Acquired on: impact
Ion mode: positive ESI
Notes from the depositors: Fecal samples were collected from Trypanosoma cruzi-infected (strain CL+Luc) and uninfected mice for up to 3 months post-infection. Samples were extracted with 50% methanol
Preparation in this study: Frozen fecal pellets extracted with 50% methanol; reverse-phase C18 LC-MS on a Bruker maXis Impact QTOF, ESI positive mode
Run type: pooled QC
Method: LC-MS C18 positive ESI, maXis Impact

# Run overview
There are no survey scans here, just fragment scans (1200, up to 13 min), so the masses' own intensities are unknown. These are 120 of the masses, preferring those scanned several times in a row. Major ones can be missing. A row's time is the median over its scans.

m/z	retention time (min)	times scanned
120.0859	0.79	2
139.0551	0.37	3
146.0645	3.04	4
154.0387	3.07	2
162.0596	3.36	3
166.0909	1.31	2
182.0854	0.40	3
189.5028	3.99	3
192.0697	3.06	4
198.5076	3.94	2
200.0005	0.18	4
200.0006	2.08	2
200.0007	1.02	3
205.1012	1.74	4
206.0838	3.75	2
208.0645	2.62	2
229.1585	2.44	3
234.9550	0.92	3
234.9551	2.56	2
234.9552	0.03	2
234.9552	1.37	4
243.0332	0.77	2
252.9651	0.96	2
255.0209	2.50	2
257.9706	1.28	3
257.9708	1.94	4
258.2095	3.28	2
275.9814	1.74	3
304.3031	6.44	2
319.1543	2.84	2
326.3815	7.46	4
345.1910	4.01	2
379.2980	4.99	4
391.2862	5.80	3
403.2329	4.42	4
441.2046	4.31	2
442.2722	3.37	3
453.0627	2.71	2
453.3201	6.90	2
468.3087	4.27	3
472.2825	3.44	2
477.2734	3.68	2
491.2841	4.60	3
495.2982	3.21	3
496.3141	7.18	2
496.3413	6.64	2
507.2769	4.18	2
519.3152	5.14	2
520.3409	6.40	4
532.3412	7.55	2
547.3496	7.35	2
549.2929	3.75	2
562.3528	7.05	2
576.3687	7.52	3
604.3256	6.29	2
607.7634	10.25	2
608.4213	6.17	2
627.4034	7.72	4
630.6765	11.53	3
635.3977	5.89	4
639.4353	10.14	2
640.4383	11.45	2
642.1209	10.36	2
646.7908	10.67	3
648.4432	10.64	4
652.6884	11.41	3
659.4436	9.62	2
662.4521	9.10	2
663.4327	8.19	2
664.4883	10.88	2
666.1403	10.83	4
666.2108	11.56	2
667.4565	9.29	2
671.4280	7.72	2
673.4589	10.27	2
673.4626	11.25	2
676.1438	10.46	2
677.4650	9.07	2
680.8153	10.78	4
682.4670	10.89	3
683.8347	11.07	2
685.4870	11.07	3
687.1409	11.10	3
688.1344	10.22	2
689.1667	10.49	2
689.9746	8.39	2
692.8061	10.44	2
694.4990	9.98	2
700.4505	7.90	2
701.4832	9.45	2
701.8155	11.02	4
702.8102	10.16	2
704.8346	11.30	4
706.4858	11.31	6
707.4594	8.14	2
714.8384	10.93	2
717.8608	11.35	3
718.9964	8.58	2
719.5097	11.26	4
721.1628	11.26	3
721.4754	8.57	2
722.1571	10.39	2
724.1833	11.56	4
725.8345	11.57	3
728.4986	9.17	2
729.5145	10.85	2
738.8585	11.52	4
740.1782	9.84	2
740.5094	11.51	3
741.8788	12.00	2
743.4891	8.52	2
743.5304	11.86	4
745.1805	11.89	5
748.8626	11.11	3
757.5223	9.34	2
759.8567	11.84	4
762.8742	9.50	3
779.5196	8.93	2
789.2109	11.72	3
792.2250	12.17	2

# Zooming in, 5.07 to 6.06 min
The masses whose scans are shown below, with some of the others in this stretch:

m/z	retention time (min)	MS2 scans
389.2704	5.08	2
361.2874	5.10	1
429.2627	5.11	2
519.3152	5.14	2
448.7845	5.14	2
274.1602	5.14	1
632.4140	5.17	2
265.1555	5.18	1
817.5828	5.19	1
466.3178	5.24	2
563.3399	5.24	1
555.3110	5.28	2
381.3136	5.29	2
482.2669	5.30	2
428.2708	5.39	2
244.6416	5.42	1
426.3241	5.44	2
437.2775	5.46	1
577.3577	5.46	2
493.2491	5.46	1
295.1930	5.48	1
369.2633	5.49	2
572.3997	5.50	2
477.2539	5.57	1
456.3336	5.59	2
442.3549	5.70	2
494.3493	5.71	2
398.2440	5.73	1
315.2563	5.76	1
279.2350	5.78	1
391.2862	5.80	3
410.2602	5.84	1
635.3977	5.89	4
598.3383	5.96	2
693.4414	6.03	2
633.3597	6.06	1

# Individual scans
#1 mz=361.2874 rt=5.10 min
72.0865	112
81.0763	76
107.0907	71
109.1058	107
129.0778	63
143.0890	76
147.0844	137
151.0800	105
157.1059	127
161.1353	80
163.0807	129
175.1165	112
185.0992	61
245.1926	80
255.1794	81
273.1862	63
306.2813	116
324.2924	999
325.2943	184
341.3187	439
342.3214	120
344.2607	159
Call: Composition C22H37N2O2+; not identified further. A better scan would help confirm this. Some main peaks are unassigned, so the spectrum may be mixed.

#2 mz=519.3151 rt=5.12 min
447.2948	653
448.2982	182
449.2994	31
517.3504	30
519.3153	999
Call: Ion formula probably C24H48NaO10+. Another ion of the same compound would help confirm this.

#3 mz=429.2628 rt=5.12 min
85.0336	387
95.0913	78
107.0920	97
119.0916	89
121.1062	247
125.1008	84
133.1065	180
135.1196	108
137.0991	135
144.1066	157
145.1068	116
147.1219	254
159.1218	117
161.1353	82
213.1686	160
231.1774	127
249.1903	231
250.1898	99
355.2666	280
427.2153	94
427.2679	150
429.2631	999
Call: Composition C24H38NaO5+; not identified further. A better scan would help confirm this.

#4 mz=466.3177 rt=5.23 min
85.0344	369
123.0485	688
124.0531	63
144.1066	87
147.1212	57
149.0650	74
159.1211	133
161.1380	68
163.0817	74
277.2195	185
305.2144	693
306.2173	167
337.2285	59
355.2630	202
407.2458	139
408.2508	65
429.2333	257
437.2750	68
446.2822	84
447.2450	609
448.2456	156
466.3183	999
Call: Composition C26H44NO6+; not identified further.

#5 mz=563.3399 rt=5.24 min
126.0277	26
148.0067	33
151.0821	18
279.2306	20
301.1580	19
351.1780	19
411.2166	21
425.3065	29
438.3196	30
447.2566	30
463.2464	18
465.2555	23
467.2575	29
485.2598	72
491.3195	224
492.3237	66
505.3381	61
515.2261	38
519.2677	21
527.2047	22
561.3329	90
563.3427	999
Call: Ion formula probably C27H51N2O8S+. A better scan would help confirm this.
Assigned peaks:
m/z 148.0067 C4H6NO3S+
m/z 279.2306 C13H31N2O4+
m/z 351.1780 C14H27N2O8+
m/z 411.2166 C17H35N2O7S+
m/z 463.2464 C21H39N2O7S+
m/z 465.2555 C22H41O8S+ loss of C5H10N2
m/z 485.2598 C25H41O7S+
m/z 491.3195 C24H47N2O6S+ loss of C3H4O2
m/z 505.3381 C25H49N2O6S+ loss of C2H2O2
m/z 563.3427 C27H51N2O8S+ (precursor)
Candidates for C27H50N2O8S [M+H]+, with the chance of each:
C[N+](C)(C)CC(CC(=O)[O-])OC(=O)CCCCCCCC=CCCCCCCCC(=O)NCCS(=O)(=O)O (in silico) (10%)
none of these (90%)

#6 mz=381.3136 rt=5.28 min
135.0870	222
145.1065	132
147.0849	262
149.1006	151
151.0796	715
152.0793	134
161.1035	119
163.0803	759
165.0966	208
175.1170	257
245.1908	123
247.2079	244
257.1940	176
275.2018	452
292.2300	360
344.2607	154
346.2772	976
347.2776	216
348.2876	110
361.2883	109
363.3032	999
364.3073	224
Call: Ion formula probably C22H41N2O3+. A better scan would help confirm this. Some main peaks are unassigned, so the spectrum may be mixed.

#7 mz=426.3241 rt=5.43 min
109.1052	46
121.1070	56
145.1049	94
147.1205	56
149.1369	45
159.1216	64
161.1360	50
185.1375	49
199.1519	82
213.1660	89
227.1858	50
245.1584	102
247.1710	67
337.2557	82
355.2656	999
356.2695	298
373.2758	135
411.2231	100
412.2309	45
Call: [M+NH4]+ of C24H40O5; probably cholic acid, CC(CCC(=O)O)C1CCC2C3C(O)CC4CC(O)CCC4(C)C3CC(O)C12C or a near isomer. A better scan would help confirm this.
Assigned peaks:
m/z 213.1660 C16H21+
m/z 337.2557 C24H33O+
m/z 355.2656 C24H35O2+
m/z 373.2758 C24H37O3+ loss of 2 H2O + NH3
Candidates for C24H40O5 [M+NH4]+, with the chance of each:
cholic acid, CC(CCC(=O)O)C1CCC2C3C(O)CC4CC(O)CCC4(C)C3CC(O)C12C (9%)
1,3,12-Trihydroxycholan-24-oic acid, CC(CCC(=O)O)C1CCC2C3CCC4CC(O)CC(O)C4(C)C3CC(O)C12C (5%)
CC(CCC(=O)O)C1CC(O)C2C3CCC4CC(O)CCC4(C)C3C(O)CC12C (3%)
none of these (83%)

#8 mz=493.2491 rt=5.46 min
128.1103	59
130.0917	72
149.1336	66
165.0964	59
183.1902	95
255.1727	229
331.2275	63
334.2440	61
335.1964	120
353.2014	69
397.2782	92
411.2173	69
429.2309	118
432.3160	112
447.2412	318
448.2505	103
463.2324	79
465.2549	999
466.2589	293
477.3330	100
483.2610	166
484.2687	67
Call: Precursor loses CO to 465.2549, CH2O2 to 447.2412, CH2O2 + H2O to 429.2309. By mass alone: 149.1336 C11H17+. No formula scored well. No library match.

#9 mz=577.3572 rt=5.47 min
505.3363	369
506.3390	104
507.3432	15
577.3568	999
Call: Ion C27H54NaO11+, likely [M+Na]+ of C27H54O11; structure open. Another ion of the same compound would help confirm this.

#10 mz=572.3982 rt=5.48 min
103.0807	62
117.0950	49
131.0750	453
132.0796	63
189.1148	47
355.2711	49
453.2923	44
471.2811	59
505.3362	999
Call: Appears at about the same time as scan 9, and the two masses fit one molecule, C27H54O11, as [M+Na]+ there and [M+NH4]+ here. That would make the ion C27H58NO11+.
Assigned peaks:
m/z 189.1148 C9H17O4+
m/z 471.2811 C21H43O11+
m/z 505.3362 C26H49O9+

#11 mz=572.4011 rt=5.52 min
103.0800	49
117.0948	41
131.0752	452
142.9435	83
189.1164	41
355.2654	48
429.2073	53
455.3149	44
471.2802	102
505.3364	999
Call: Appears at about the same time as scan 9, and together they fit one molecule, C27H54O11, as [M+Na]+ there and [M+NH4]+ here. The ion is then C27H58NO11+.
Assigned peaks:
m/z 471.2802 C21H43O11+
m/z 505.3364 C26H49O9+

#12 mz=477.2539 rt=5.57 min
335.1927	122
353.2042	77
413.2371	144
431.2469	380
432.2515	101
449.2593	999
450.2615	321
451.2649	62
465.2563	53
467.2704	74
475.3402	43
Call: Precursor loses CO to 449.2593, CH2O2 to 431.2469, CH2O2 + H2O to 413.2371. No formula scored well. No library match.

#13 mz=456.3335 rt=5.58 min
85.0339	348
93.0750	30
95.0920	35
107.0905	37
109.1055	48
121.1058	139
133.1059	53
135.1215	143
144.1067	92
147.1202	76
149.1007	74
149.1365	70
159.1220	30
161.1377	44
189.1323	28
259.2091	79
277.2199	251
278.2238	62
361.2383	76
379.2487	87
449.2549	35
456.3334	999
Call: Ion formula probably C25H46NO6+.

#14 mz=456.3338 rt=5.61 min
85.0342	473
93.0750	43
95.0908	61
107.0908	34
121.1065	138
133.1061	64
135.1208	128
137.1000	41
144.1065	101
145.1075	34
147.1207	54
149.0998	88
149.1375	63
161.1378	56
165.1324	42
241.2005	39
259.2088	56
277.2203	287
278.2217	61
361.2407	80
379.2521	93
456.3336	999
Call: Ion formula probably C25H46NO6+.

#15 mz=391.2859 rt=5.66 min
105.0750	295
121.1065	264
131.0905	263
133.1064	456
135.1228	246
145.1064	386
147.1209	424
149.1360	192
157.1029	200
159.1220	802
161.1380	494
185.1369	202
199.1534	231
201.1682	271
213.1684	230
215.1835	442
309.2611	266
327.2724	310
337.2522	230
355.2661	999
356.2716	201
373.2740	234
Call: Composition C24H39O4+; not identified further. A better scan would help confirm this. Some main peaks are unassigned, so the spectrum may be mixed.

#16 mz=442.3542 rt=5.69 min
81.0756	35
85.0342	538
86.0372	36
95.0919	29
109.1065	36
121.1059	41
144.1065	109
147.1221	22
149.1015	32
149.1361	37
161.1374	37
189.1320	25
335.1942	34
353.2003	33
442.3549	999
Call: Ion formula probably C25H48NO5+.

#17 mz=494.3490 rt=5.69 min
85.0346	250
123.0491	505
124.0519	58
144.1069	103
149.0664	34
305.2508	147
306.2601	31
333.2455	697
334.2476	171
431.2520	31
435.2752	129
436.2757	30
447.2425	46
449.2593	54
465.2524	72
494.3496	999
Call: Ion formula probably C28H48NO6+. A better scan would help confirm this.

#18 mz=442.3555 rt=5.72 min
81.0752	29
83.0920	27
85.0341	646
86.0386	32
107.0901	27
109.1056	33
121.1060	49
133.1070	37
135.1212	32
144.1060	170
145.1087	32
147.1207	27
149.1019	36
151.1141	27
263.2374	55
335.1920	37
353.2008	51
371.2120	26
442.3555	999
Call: Ion formula probably C25H48NO5+.

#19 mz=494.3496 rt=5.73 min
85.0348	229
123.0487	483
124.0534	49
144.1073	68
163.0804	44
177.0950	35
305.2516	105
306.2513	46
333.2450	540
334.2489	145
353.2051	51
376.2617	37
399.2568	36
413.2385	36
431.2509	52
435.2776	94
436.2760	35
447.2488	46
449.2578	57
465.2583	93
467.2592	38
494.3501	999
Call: Ion formula probably C28H48NO6+.

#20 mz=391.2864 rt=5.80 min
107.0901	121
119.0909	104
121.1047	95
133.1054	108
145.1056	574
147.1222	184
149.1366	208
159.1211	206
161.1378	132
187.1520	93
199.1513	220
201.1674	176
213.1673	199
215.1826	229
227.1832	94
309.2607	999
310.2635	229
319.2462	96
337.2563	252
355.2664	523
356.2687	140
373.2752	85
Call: Composition C24H39O4+; not identified further. A better scan would help confirm this.

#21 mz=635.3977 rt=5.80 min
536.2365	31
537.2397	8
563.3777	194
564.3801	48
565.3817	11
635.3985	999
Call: Ion C30H60NaO12+, likely [M+Na]+ of C30H60O12; structure open. Another ion of the same compound would help confirm this.

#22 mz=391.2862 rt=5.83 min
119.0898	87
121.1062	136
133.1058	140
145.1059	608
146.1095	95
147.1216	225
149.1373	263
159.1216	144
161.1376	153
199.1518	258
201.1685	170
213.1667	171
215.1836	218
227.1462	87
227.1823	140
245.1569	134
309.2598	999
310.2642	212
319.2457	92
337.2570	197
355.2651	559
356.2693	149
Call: Composition C24H39O4+; not identified further. A better scan would help confirm this.

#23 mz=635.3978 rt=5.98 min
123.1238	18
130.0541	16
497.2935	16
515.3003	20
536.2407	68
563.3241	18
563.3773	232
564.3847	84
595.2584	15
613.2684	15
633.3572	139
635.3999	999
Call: Ion formula probably C30H60NaO12+. Another ion of the same compound would help confirm this.

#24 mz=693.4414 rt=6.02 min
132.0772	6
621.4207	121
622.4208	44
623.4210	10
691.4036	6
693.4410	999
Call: Ion C33H66NaO13+, likely [M+Na]+ of C33H66O13; structure open. Another ion of the same compound would help confirm this.

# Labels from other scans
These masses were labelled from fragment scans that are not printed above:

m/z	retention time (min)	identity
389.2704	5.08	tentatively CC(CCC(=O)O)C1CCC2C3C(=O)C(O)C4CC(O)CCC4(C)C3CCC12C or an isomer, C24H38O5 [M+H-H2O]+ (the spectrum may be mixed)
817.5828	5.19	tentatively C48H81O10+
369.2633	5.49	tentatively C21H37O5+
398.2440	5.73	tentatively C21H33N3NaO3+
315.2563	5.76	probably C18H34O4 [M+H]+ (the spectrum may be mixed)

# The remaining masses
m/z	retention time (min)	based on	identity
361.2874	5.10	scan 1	probably C22H37N2O2+ (the spectrum may be mixed)
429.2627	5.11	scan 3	probably C24H38NaO5+
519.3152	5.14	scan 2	tentatively C24H48NaO10+
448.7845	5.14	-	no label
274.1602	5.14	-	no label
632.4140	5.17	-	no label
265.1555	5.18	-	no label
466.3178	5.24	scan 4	probably C26H44NO6+
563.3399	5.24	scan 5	tentatively C27H51N2O8S+
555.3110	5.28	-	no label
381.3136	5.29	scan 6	tentatively C22H41N2O3+ (the spectrum may be mixed)
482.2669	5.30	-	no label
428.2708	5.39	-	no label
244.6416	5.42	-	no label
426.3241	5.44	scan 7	likely cholic acid or an isomer, C24H40O5 [M+NH4]+
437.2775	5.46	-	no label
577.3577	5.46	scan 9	probably C27H54O11 [M+Na]+
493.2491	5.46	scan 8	no label
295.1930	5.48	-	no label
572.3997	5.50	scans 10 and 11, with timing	probably [M+NH4]+ of the molecule that gives 577.3577 (C27H54O11)
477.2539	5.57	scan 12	no label
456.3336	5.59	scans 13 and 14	tentatively C25H46NO6+
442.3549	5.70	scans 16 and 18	tentatively C25H48NO5+
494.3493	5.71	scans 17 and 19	tentatively C28H48NO6+
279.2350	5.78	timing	probably [M+H-2H2O]+ of the molecule that gives 315.2563 (C18H34O4)
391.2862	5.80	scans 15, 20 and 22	probably C24H39O4+ (the spectrum may be mixed)
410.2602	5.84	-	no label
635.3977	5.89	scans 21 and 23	probably C30H60O12 [M+Na]+
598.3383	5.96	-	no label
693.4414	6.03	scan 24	probably C33H66O13 [M+Na]+
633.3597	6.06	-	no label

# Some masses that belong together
- At 5.46 min, 2 masses probably come from one molecule, C27H54O11: 577.3577 [M+Na]+ and 572.3997 [M+NH4]+.
- At 5.76 min, 2 masses probably come from one molecule, C18H34O4: 315.2563 [M+H]+ and 279.2350 [M+H-2H2O]+.